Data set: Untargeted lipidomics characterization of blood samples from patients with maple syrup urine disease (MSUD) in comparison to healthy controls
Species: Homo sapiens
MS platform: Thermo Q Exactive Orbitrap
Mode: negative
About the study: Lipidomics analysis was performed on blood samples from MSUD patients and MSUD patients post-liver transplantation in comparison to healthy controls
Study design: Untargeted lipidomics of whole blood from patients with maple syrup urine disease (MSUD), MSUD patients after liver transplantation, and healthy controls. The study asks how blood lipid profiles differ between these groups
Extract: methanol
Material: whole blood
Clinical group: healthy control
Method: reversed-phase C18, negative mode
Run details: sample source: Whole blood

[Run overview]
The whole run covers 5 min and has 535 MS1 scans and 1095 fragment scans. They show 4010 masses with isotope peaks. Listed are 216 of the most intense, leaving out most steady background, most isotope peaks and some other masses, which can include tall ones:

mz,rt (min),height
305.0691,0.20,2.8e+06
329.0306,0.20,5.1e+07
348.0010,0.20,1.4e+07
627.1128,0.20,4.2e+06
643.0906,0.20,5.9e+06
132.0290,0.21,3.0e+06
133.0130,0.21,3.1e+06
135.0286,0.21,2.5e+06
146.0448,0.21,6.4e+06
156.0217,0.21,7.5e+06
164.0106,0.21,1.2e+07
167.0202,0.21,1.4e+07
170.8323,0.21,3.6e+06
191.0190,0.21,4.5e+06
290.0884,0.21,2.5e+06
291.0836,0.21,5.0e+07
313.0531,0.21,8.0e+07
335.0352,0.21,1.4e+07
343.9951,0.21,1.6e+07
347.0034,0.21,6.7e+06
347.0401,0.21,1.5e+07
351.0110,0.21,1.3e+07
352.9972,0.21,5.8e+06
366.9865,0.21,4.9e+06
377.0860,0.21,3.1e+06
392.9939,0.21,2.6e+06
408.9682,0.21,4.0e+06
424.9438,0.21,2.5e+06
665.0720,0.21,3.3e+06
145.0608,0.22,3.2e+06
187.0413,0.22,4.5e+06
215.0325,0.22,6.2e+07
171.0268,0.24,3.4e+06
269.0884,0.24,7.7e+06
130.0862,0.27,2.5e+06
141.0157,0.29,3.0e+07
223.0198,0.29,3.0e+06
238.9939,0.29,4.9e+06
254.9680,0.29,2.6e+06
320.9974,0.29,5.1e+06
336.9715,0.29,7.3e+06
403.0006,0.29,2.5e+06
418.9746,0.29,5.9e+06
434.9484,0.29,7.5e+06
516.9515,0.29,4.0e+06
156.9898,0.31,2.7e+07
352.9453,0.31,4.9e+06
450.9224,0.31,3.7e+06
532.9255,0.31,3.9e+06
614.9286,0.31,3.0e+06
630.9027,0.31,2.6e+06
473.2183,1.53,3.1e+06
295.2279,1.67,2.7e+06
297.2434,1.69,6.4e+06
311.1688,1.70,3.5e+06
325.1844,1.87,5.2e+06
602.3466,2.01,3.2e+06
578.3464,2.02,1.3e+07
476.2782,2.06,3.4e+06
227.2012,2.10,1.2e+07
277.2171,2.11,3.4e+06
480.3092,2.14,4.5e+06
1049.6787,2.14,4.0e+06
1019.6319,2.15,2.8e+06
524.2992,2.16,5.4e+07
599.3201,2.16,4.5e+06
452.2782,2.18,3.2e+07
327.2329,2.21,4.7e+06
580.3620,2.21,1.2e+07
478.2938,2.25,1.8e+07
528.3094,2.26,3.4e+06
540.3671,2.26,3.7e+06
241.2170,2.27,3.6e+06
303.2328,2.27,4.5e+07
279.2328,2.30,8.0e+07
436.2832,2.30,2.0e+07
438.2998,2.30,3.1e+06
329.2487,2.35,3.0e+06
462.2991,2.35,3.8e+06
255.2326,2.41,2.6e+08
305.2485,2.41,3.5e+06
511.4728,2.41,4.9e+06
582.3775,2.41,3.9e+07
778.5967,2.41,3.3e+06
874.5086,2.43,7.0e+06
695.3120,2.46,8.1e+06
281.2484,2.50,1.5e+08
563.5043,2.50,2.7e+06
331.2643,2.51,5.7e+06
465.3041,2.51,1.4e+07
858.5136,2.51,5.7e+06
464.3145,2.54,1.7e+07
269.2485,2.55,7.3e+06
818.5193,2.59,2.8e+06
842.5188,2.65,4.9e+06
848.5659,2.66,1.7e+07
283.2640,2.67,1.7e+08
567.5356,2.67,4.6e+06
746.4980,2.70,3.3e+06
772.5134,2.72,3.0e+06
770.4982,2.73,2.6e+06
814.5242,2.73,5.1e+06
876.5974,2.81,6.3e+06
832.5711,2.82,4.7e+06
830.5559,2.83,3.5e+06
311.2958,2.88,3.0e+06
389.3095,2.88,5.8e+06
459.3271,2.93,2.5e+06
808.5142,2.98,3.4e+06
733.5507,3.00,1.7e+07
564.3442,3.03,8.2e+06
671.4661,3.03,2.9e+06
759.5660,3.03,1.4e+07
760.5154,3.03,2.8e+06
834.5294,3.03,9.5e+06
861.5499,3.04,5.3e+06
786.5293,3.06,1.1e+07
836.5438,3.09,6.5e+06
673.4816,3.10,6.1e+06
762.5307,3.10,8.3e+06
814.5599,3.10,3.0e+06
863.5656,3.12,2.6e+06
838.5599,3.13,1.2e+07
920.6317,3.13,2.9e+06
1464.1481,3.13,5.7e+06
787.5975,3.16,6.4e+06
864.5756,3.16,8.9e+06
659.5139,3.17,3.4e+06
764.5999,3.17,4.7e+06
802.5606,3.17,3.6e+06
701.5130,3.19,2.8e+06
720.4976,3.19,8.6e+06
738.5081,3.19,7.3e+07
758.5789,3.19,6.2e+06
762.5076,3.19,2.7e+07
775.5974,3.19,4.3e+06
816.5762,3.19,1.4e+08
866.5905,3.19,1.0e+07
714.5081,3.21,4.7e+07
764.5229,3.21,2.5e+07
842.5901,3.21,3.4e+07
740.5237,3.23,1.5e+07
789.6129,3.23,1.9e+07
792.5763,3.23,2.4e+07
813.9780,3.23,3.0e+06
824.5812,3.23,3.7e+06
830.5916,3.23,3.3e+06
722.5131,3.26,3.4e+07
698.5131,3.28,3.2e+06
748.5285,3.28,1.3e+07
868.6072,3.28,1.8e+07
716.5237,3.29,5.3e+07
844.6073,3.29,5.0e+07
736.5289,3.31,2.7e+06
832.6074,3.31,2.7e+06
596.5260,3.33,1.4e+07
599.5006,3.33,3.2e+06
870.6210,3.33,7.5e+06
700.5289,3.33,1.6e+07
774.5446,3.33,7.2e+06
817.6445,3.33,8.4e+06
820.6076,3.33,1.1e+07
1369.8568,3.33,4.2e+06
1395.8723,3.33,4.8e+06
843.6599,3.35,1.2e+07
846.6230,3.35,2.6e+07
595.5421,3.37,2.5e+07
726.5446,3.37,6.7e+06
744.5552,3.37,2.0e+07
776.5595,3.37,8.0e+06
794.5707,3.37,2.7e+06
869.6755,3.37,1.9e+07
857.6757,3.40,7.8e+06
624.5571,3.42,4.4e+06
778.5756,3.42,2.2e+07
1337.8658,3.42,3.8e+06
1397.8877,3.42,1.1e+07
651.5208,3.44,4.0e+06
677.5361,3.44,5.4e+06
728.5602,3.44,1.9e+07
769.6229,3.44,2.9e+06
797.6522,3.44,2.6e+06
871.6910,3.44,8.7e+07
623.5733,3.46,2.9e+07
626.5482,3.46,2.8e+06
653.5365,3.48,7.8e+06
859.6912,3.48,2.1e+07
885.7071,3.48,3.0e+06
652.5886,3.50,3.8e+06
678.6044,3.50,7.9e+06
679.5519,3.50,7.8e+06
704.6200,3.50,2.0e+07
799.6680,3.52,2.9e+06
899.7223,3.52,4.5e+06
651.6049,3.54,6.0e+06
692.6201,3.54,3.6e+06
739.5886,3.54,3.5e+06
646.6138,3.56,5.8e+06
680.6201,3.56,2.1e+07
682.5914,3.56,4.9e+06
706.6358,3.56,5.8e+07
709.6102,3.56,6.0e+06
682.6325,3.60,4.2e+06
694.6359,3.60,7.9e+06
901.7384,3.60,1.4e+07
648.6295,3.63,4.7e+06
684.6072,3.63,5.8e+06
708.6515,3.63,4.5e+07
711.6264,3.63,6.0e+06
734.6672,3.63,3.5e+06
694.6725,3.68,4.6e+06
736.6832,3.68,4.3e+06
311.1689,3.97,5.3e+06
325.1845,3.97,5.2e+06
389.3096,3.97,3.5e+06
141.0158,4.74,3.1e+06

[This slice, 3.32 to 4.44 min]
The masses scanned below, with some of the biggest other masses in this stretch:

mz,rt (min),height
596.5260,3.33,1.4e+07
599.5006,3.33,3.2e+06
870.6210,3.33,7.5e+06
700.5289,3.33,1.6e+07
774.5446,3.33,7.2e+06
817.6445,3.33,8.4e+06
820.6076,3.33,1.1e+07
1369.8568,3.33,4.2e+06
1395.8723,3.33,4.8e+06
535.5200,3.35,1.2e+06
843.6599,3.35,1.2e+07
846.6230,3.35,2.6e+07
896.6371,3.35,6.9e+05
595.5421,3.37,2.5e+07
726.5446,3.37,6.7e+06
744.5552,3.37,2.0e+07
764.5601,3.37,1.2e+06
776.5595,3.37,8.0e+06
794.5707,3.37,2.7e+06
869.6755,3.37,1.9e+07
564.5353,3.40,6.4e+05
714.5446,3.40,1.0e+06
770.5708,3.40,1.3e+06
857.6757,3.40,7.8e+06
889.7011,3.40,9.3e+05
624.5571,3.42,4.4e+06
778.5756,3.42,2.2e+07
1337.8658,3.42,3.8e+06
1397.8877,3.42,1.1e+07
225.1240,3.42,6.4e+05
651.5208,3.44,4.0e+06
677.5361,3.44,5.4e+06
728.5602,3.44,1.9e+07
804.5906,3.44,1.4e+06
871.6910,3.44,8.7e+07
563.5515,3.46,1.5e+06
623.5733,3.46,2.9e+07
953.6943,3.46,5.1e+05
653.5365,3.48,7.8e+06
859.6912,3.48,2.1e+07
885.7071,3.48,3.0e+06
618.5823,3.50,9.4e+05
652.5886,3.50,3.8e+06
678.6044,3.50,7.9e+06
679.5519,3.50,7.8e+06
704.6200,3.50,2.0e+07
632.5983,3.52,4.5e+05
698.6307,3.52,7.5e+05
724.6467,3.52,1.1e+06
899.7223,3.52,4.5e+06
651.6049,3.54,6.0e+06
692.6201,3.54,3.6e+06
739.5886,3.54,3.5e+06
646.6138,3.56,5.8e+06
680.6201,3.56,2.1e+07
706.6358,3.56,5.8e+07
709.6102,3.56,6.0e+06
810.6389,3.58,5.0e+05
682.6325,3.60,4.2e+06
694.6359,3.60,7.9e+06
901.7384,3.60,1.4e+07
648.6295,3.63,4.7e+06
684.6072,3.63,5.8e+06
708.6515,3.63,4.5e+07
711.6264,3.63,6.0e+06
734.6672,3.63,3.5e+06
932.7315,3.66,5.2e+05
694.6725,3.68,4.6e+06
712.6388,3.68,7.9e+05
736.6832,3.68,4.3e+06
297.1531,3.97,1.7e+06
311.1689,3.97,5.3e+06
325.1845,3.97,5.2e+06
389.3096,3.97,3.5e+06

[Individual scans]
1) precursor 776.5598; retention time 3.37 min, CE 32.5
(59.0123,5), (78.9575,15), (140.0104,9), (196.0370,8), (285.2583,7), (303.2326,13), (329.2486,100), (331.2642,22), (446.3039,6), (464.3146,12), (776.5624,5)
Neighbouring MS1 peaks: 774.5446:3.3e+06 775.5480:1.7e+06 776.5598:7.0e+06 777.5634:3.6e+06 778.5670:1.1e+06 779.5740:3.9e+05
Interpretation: Likely formula C45H80NO7P ([M-H]-, ion C45H79NO7P-). (p = 0.98).
Fragment ions:
  776.5624: C45H79NO7P- (precursor)
  446.3039: C23H45NO5P-
  303.2326: C20H31O2-
  285.2583: C21H33-
  196.0370: C5H11NO5P-
  140.0104: C2H7NO4P-

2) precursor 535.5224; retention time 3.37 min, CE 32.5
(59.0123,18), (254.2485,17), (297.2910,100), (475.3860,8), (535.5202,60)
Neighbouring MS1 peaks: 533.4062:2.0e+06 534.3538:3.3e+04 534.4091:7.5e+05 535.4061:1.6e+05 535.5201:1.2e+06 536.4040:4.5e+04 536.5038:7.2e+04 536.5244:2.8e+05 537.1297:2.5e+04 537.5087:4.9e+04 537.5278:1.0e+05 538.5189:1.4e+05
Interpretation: Likely formula C34H68N2O2 ([M-H]-, ion C34H67N2O2-). (p = 0.98).
Possible structures for C34H68N2O2 [M-H]- (probability):
  N-[2-(hexadecanoylamino)ethyl]hexadecanamide, CCCCCCCCCCCCCCCC(=O)NCCNC(=O)CCCCCCCCCCCCCCC 0.45
  2-hexyl-N-[2-(2-hexyldecanoylamino)ethyl]decanamide, CCCCCCCCC(CCCCCC)C(=O)NCCNC(=O)C(CCCCCC)CCCCCCCC 0.04
  other 0.51
Fragment ions:
  535.5202: C34H67N2O2- (precursor)
  297.2910: C18H37N2O-
  254.2485: C16H32NO-

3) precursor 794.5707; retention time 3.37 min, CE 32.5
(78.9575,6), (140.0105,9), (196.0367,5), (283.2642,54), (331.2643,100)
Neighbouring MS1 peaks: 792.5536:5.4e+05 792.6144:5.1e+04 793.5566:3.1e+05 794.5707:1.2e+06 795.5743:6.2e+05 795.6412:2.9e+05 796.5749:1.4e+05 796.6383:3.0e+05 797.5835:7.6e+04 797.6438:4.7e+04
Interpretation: The fragments point to phosphatidylethanolamine: PE 18:0_22:4, C45H82NO8P, [M-H]-.
Fragment ions:
  283.2642: C18H35O2-
  196.0367: C5H11NO5P-
  140.0105: C2H7NO4P-

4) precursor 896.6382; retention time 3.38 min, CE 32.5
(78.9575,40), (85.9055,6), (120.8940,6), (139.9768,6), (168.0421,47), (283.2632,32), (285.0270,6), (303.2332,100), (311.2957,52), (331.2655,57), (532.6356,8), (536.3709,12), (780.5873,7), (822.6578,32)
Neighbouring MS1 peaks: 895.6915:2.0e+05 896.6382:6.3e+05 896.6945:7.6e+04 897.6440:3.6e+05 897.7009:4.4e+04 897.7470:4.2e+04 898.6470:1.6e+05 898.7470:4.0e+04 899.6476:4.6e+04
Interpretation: Ion formula C50H91NO10P-; adduct and structure open. (p = 0.90).
Fragment ions:
  780.5873: C45H83NO7P-
  536.3709: C27H55NO7P-
  283.2632: C18H35O2-
  168.0421: C4H11NO4P-

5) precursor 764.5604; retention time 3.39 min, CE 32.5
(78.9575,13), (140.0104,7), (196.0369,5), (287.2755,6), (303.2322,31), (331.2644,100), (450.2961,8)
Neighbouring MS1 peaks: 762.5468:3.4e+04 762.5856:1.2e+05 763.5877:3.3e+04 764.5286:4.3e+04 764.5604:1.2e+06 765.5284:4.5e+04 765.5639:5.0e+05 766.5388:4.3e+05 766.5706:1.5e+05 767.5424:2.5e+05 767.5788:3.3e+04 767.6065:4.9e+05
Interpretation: Likely formula C44H80NO7P ([M-H]-, ion C44H79NO7P-). (p = 0.99). Class: Glycerophospholipids.
Fragment ions:
  303.2322: C20H31O2-
  196.0369: C5H11NO5P-
  140.0104: C2H7NO4P-

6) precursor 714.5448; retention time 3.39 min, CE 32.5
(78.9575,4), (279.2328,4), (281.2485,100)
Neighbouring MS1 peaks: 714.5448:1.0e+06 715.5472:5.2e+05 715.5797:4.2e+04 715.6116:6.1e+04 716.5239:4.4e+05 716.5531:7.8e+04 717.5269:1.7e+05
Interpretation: Likely formula C40H78NO7P ([M-H]-, ion C40H77NO7P-). (p = 0.98).
Fragment ions:
  281.2485: C18H33O2-
  279.2328: C18H31O2-

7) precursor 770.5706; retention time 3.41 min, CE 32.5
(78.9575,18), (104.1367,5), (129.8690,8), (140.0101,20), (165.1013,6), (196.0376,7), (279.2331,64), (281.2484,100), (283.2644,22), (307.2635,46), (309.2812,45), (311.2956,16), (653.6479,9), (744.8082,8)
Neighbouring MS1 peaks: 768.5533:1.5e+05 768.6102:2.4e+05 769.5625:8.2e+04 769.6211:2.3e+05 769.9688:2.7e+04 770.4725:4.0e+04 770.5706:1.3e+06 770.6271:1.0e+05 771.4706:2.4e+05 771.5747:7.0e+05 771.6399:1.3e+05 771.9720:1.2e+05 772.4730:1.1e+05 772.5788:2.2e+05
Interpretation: PE 38:2, C43H82NO8P, [M-H]-; phosphatidylethanolamine by its class-specific fragments.
Fragment ions:
  311.2956: C20H39O2-
  307.2635: C20H35O2-
  281.2484: C18H33O2-
  196.0376: C5H11NO5P-
  140.0101: C6H4O4-•

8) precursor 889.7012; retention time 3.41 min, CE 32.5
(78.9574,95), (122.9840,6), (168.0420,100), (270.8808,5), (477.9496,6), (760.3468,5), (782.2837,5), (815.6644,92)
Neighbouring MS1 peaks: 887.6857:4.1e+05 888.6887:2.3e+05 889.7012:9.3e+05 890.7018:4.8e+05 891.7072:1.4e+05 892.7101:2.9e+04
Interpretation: Lipid SM 42:1;O3 (C47H95N2O7P, [M+CH3COO]-); chains and positions are not fixed. (p = 0.94).
Fragment ions:
  815.6644: C46H92N2O7P- (loss of C3H6O2)
  168.0420: C4H11NO4P-
  122.9840: C2H4O4P-

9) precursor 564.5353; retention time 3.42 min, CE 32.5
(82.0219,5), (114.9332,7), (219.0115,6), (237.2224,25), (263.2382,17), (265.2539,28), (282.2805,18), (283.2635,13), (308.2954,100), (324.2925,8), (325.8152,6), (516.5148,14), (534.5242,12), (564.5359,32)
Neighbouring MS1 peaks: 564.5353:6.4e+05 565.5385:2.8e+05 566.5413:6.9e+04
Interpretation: [M-H]- of Cer 36:1;O2, C36H71NO3; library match, given at the level the spectrum supports.
Fragment ions:
  564.5359: C36H70NO3- (precursor)
  516.5148: C35H66NO- (loss of CH4O2)
  308.2954: C20H38NO-
  283.2635: C18H35O2-
  263.2382: C18H31O-
  237.2224: C16H29O-

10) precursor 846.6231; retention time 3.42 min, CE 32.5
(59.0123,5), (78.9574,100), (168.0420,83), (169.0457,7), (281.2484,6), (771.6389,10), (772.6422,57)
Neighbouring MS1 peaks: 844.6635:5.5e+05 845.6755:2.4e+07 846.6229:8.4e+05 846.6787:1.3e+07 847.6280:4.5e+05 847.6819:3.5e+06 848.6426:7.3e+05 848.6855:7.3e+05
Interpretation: Tentative composition C46H89NO10P-. The spectrum may be mixed.

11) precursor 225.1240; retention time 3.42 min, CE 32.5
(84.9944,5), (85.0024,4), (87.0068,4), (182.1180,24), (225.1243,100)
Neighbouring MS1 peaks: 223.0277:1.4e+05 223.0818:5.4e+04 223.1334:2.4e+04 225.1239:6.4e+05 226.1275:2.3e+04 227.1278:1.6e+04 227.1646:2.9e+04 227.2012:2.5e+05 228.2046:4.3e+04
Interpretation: Likely formula C11H18N2O3 ([M-H]-, ion C11H17N2O3-). (p = 0.96).
Possible structures for C11H18N2O3 [M-H]- (probability):
  pentobarbital, CCCC(C)C1(CC)C(=O)NC(=O)NC1=O 0.26
  Amobarbital, CCC1(CCC(C)C)C(=O)N=C(O)NC1=O 0.20
  5-ethyl-5-pentan-3-yl-1,3-diazinane-2,4,6-trione, CCC(CC)C1(CC)C(=O)NC(=O)NC1=O 0.06
  5-ethyl-5-pentyl-1,3-diazinane-2,4,6-trione, CCCCCC1(CC)C(=O)NC(=O)NC1=O 0.05
  5-butyl-5-propyl-1,3-diazinane-2,4,6-trione, CCCCC1(CCC)C(=O)NC(=O)NC1=O 0.03
  other 0.40
Fragment ions:
  225.1243: C11H17N2O3- (precursor)
  182.1180: C10H16NO2- (loss of HNCO)

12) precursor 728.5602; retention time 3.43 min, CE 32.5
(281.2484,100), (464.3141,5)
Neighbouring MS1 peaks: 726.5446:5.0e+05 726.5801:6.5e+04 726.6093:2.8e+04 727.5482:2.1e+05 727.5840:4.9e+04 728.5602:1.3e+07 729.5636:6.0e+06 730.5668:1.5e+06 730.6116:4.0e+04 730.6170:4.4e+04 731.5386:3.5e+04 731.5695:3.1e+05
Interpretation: Likely formula C41H80NO7P ([M-H]-, ion C41H79NO7P-). (p = 0.99). Class: Glycerophospholipids.
Fragment ions:
  464.3141: C23H47NO6P-
  281.2484: C18H33O2-

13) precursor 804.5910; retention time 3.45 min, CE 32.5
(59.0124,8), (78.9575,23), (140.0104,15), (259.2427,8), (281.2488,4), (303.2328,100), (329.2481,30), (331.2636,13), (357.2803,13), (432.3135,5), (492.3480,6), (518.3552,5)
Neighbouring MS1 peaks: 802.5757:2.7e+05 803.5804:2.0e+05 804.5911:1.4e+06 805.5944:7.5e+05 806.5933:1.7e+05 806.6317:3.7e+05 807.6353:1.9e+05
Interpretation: Likely formula C47H84NO7P ([M-H]-, ion C47H83NO7P-). (p = 0.96).
Fragment ions:
  331.2636: C22H35O2-
  329.2481: C22H33O2-
  303.2328: C20H31O2-
  259.2427: C19H31-
  140.0104: C6H4O4-•

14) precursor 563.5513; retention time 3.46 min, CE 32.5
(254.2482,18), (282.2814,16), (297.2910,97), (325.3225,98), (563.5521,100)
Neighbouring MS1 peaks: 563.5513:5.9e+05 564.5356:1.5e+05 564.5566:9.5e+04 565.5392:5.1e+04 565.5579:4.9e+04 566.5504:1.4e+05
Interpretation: Likely formula C36H72N2O2 ([M-H]-, ion C36H71N2O2-). (p = 0.97).
Possible structures for C36H72N2O2 [M-H]- (probability):
  N-[2-(hexadecanoylamino)ethyl]octadecanamide, CCCCCCCCCCCCCCCCCC(=O)NCCNC(=O)CCCCCCCCCCCCCCC 0.46
  other 0.54
Fragment ions:
  563.5521: C36H71N2O2- (precursor)
  297.2910: C18H37N2O-
  254.2482: C16H32NO-

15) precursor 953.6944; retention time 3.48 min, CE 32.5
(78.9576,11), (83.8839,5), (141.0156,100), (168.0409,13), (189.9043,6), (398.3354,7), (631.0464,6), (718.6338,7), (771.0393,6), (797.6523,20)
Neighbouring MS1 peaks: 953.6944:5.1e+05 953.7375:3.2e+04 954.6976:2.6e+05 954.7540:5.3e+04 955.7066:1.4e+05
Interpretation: Ion formula C51H99N2NaO10P-; adduct and structure open. Another ion of the same compound would help confirm this. (p = 0.95).
Fragment ions:
  718.6338: C45H84NO5-

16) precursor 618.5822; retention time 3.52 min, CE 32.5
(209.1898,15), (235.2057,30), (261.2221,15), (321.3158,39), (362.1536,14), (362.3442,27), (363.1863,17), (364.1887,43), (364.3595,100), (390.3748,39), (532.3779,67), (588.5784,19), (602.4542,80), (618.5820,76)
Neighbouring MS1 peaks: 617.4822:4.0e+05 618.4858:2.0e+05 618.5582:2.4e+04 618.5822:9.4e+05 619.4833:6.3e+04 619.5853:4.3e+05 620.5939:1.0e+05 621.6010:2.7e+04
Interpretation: Tentative composition C40H76NO3-. Another ion of the same compound would help confirm this.

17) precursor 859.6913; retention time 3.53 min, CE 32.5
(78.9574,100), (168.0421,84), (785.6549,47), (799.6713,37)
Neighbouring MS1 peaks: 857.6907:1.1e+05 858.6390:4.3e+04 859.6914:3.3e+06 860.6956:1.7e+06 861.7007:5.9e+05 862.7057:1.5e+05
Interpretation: sphingomyelin; SM 42:1;O2; C47H95N2O6P; [M+HCOO]-.
Fragment ions:
  168.0421: C4H11NO4P-

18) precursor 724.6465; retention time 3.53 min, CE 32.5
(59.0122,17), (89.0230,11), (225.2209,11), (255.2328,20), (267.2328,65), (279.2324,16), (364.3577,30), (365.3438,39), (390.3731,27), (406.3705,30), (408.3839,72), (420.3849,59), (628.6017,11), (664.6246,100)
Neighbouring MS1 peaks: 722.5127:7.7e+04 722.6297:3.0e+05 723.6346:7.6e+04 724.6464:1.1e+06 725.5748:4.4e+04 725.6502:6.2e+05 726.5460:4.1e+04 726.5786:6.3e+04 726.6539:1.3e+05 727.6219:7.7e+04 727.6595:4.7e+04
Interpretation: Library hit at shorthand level: Cer 42:1;O3 | C42H83NO4 | [M+CH3COO]-. Only the total of carbons and double bonds is known.
Fragment ions:
  664.6246: C42H82NO4- (loss of C2H4O2)
  628.6017: C42H78NO2-
  408.3839: C26H50NO2-
  390.3731: C26H48NO-
  364.3577: C24H46NO-
  279.2324: C18H31O2-
  267.2328: C17H31O2-
  255.2328: C16H31O2-
  225.2209: C15H29O-

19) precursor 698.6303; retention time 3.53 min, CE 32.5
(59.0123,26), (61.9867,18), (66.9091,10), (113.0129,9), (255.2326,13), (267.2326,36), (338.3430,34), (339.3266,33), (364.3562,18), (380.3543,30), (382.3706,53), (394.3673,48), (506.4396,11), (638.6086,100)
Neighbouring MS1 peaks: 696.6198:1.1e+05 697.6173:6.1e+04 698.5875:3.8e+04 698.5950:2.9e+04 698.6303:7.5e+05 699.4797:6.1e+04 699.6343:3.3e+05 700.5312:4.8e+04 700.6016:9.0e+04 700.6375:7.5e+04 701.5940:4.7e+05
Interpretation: Ion formula C42H84NO6-; adduct and structure open. (p = 1.00).
Fragment ions:
  638.6086: C40H80NO4- (loss of C2H4O2)
  506.4396: C28H60NO6-
  394.3673: C25H48NO2-
  364.3562: C24H46NO-
  339.3266: C22H43O2-
  267.2326: C17H31O2-
  255.2326: C16H31O2-

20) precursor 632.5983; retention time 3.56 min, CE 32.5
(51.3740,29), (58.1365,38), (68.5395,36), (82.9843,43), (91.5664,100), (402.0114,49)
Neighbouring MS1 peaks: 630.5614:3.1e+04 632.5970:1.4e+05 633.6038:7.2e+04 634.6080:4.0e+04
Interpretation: Tentative composition C41H78NO3-. This scan alone may not settle the call. Some main peaks are unassigned, so the spectrum may be mixed.

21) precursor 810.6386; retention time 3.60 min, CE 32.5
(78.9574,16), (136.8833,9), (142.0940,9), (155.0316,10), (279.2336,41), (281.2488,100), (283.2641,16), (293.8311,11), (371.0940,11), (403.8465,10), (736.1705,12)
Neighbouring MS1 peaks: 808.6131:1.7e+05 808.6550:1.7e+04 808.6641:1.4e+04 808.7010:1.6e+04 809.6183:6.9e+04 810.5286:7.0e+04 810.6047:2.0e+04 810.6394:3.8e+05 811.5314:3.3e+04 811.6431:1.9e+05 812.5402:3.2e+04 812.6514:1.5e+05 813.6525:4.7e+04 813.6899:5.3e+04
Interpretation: Ion formula C47H89NO7P-; adduct and structure open.

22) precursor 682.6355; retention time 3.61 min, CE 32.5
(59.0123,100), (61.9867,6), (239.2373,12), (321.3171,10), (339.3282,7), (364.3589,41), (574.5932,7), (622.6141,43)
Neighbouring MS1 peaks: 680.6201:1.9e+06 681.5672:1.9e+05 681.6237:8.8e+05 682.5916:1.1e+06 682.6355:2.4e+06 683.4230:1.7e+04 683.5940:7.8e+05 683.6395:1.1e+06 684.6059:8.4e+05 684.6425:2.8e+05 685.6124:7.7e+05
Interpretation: Ion formula C42H84NO5-; adduct and structure open.

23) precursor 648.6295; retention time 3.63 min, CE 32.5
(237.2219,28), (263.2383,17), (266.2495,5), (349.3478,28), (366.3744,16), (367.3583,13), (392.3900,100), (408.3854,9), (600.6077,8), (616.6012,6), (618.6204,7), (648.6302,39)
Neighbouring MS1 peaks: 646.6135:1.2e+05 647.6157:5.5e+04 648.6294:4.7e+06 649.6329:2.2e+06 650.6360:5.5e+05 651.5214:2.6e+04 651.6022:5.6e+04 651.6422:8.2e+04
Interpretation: A weak lead: Cer 42:1;O2, C42H83NO3, [M-H]-.

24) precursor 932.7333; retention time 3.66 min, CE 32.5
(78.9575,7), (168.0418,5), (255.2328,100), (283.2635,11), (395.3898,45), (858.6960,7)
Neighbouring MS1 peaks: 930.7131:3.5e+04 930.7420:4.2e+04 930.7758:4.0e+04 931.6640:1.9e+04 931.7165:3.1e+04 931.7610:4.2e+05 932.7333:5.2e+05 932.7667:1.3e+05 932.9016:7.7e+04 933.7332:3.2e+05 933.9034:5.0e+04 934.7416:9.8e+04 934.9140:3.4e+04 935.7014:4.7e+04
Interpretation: Level 3: PC 16:0_26:0 | C50H100NO8P | [M+CH3COO]-.
Fragment ions:
  283.2635: C18H35O2-
  255.2328: C16H31O2-
  168.0418: C4H11NO4P-

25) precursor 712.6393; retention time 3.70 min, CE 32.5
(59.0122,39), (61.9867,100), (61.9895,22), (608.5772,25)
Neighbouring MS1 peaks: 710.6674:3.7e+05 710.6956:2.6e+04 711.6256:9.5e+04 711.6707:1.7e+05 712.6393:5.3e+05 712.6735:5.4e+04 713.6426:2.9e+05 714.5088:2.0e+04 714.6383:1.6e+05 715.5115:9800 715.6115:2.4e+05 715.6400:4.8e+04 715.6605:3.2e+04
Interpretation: Tentative composition C44H87ClNO3-. Another ion of the same compound would help confirm this. Some main peaks are unassigned, so the spectrum may be mixed.

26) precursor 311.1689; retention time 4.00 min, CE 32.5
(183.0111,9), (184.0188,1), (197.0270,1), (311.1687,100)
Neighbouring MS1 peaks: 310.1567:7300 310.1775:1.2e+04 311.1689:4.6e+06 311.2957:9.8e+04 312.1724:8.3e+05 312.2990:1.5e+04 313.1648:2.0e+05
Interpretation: Likely formula C17H28O3S ([M-H]-, ion C17H27O3S-). (p = 0.99). Class: Benzene and substituted derivatives.
Possible structures for C17H28O3S [M-H]- (probability):
  4-undecan-3-ylbenzenesulfonic acid, CCCCCCCCC(CC)c1ccc(S(=O)(=O)O)cc1 0.13
  4-undecan-6-ylbenzenesulfonic acid, CCCCCC(CCCCC)c1ccc(S(=O)(=O)O)cc1 0.11
  C11-LAS, CCCCCCC(CCCC)c1ccc(S(=O)(=O)O)cc1 0.07
  4-undecan-2-ylbenzenesulfonic acid, CCCCCCCCCC(C)c1ccc(S(=O)(=O)O)cc1 0.07
  other 0.62
Fragment ions:
  311.1687: C17H27O3S- (precursor)
  197.0270: C9H9O3S-
  183.0111: C8H7O3S-

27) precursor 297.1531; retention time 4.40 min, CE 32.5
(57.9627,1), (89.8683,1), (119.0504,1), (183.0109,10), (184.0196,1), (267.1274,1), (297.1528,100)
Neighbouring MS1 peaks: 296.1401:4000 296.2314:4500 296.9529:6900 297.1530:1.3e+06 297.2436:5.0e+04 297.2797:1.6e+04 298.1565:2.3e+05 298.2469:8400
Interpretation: Likely formula C16H26O3S ([M-H]-, ion C16H25O3S-). (p = 0.97).
Possible structures for C16H26O3S [M-H]- (probability):
  4-decan-3-ylbenzenesulfonic acid, CCCCCCCC(CC)c1ccc(S(=O)(=O)O)cc1 0.18
  4-decan-2-ylbenzenesulfonic acid, CCCCCCCCC(C)c1ccc(S(=O)(=O)O)cc1 0.07
  4-decylbenzenesulfonic acid, CCCCCCCCCCc1ccc(S(=O)(=O)O)cc1 0.05
  4-decan-5-ylbenzenesulfonic acid, CCCCCC(CCCC)c1ccc(S(=O)(=O)O)cc1 0.04
  C10-LAS, CCCCCCC(CCC)c1ccc(S(=O)(=O)O)cc1 0.04
  other 0.62
Fragment ions:
  297.1528: C16H25O3S- (precursor)
  184.0196: C8H8O3S-•
  183.0109: C8H7O3S-
  119.0504: C8H7O-

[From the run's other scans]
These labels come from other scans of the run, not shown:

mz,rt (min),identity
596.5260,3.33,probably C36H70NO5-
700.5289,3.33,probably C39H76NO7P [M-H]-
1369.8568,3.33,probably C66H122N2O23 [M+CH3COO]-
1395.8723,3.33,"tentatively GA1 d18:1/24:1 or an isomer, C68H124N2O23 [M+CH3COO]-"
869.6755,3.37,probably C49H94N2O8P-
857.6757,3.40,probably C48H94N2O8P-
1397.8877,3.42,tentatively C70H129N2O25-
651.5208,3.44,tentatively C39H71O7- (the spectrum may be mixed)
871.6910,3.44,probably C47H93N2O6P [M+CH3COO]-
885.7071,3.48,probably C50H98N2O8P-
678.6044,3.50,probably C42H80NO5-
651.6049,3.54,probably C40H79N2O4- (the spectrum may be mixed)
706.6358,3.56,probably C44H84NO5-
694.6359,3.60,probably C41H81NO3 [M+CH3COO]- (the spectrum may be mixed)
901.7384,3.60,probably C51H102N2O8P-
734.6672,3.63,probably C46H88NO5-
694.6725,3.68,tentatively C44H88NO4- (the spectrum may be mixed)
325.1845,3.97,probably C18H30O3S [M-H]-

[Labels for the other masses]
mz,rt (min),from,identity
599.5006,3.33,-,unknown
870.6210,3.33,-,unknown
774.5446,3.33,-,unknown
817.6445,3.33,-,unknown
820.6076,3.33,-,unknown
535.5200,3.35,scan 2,probably C34H68N2O2 [M-H]-
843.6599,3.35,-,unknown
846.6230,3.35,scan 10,tentatively C46H89NO10P- (the spectrum may be mixed)
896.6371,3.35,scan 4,C50H91NO10P-
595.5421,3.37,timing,probably [M+CH3COO]- of the molecule that gives 535.5200 (C34H68N2O2)
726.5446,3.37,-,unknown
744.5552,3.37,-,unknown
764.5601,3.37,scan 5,probably C44H80NO7P [M-H]-
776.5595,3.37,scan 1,probably C45H80NO7P [M-H]-
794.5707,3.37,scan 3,"PE 18:0_22:4, C45H82NO8P [M-H]-"
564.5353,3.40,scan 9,"putatively Cer 36:1;O2, C36H71NO3 [M-H]-"
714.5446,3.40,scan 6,probably C40H78NO7P [M-H]-
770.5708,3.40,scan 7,"PE 38:2, C43H82NO8P [M-H]-"
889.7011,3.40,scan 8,"SM 42:1;O3, C47H95N2O7P [M+CH3COO]-"
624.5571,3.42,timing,probably [M+CH3COO]- of the molecule that gives 564.5353 (putatively Cer 36:1;O2)
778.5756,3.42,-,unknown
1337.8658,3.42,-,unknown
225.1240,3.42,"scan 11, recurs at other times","probably C11H18N2O3 [M-H]- (perhaps background, or a peak's tail)"
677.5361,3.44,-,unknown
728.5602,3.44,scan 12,probably C41H80NO7P [M-H]-
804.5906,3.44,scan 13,probably C47H84NO7P [M-H]-
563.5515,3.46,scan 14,probably C36H72N2O2 [M-H]-
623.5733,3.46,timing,probably [M+CH3COO]- of the molecule that gives 563.5515 (C36H72N2O2)
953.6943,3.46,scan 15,probably C51H99N2NaO10P-
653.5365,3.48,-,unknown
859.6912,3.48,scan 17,"SM 42:1;O2, C47H95N2O6P [M+HCOO]-"
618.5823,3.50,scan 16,tentatively C40H76NO3-
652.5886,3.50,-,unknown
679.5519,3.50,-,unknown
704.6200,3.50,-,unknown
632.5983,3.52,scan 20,tentatively C41H78NO3- (the spectrum may be mixed)
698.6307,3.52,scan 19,C42H84NO6-
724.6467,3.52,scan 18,"putatively Cer 42:1;O3, C42H83NO4 [M+CH3COO]-"
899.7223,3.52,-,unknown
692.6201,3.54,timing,probably [M+HCOO]- of the molecule that gives 706.6358 (C42H81NO3)
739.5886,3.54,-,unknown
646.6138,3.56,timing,probably [M-H]- of the molecule that gives 706.6358 (C42H81NO3)
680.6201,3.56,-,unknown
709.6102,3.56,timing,probably [M+NO3]- of the molecule that gives 706.6358 (C42H81NO3)
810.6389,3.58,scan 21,probably C47H89NO7P-
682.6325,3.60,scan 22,probably C42H84NO5-
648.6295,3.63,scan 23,"tentatively Cer 42:1;O2, C42H83NO3 [M-H]-"
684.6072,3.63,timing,probably [M+Cl]- of the molecule that gives 648.6295 (tentatively Cer 42:1;O2)
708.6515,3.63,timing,probably [M+CH3COO]- of the molecule that gives 648.6295 (tentatively Cer 42:1;O2)
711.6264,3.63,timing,probably [M+NO3]- of the molecule that gives 648.6295 (tentatively Cer 42:1;O2)
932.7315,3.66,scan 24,"PC 16:0_26:0, C50H100NO8P [M+CH3COO]-"
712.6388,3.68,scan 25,tentatively C44H87ClNO3- (the spectrum may be mixed)
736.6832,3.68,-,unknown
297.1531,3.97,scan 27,probably C16H26O3S [M-H]-
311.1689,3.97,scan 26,probably C17H28O3S [M-H]-
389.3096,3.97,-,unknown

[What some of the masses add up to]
- At 3.35 min, 2 masses probably come from one molecule, C34H68N2O2: 535.5200 [M-H]- and 595.5421 [M+CH3COO]-.
- At 3.40 min, 2 masses probably come from one molecule, putatively Cer 36:1;O2 (C36H71NO3): 564.5353 [M-H]- and 624.5571 [M+CH3COO]-.
- At 3.46 min, 2 masses probably come from one molecule, C36H72N2O2: 563.5515 [M-H]- and 623.5733 [M+CH3COO]-.
- At 3.56 min, 4 masses probably come from one molecule, C42H81NO3: 706.6358 [M+CH3COO]-, 646.6138 [M-H]-, 692.6201 [M+HCOO]- and 709.6102 [M+NO3]-.
- At 3.63 min, 4 masses probably come from one molecule, tentatively Cer 42:1;O2 (C42H83NO3): 648.6295 [M-H]-, 708.6515 [M+CH3COO]-, 684.6072 [M+Cl]- and 711.6264 [M+NO3]-.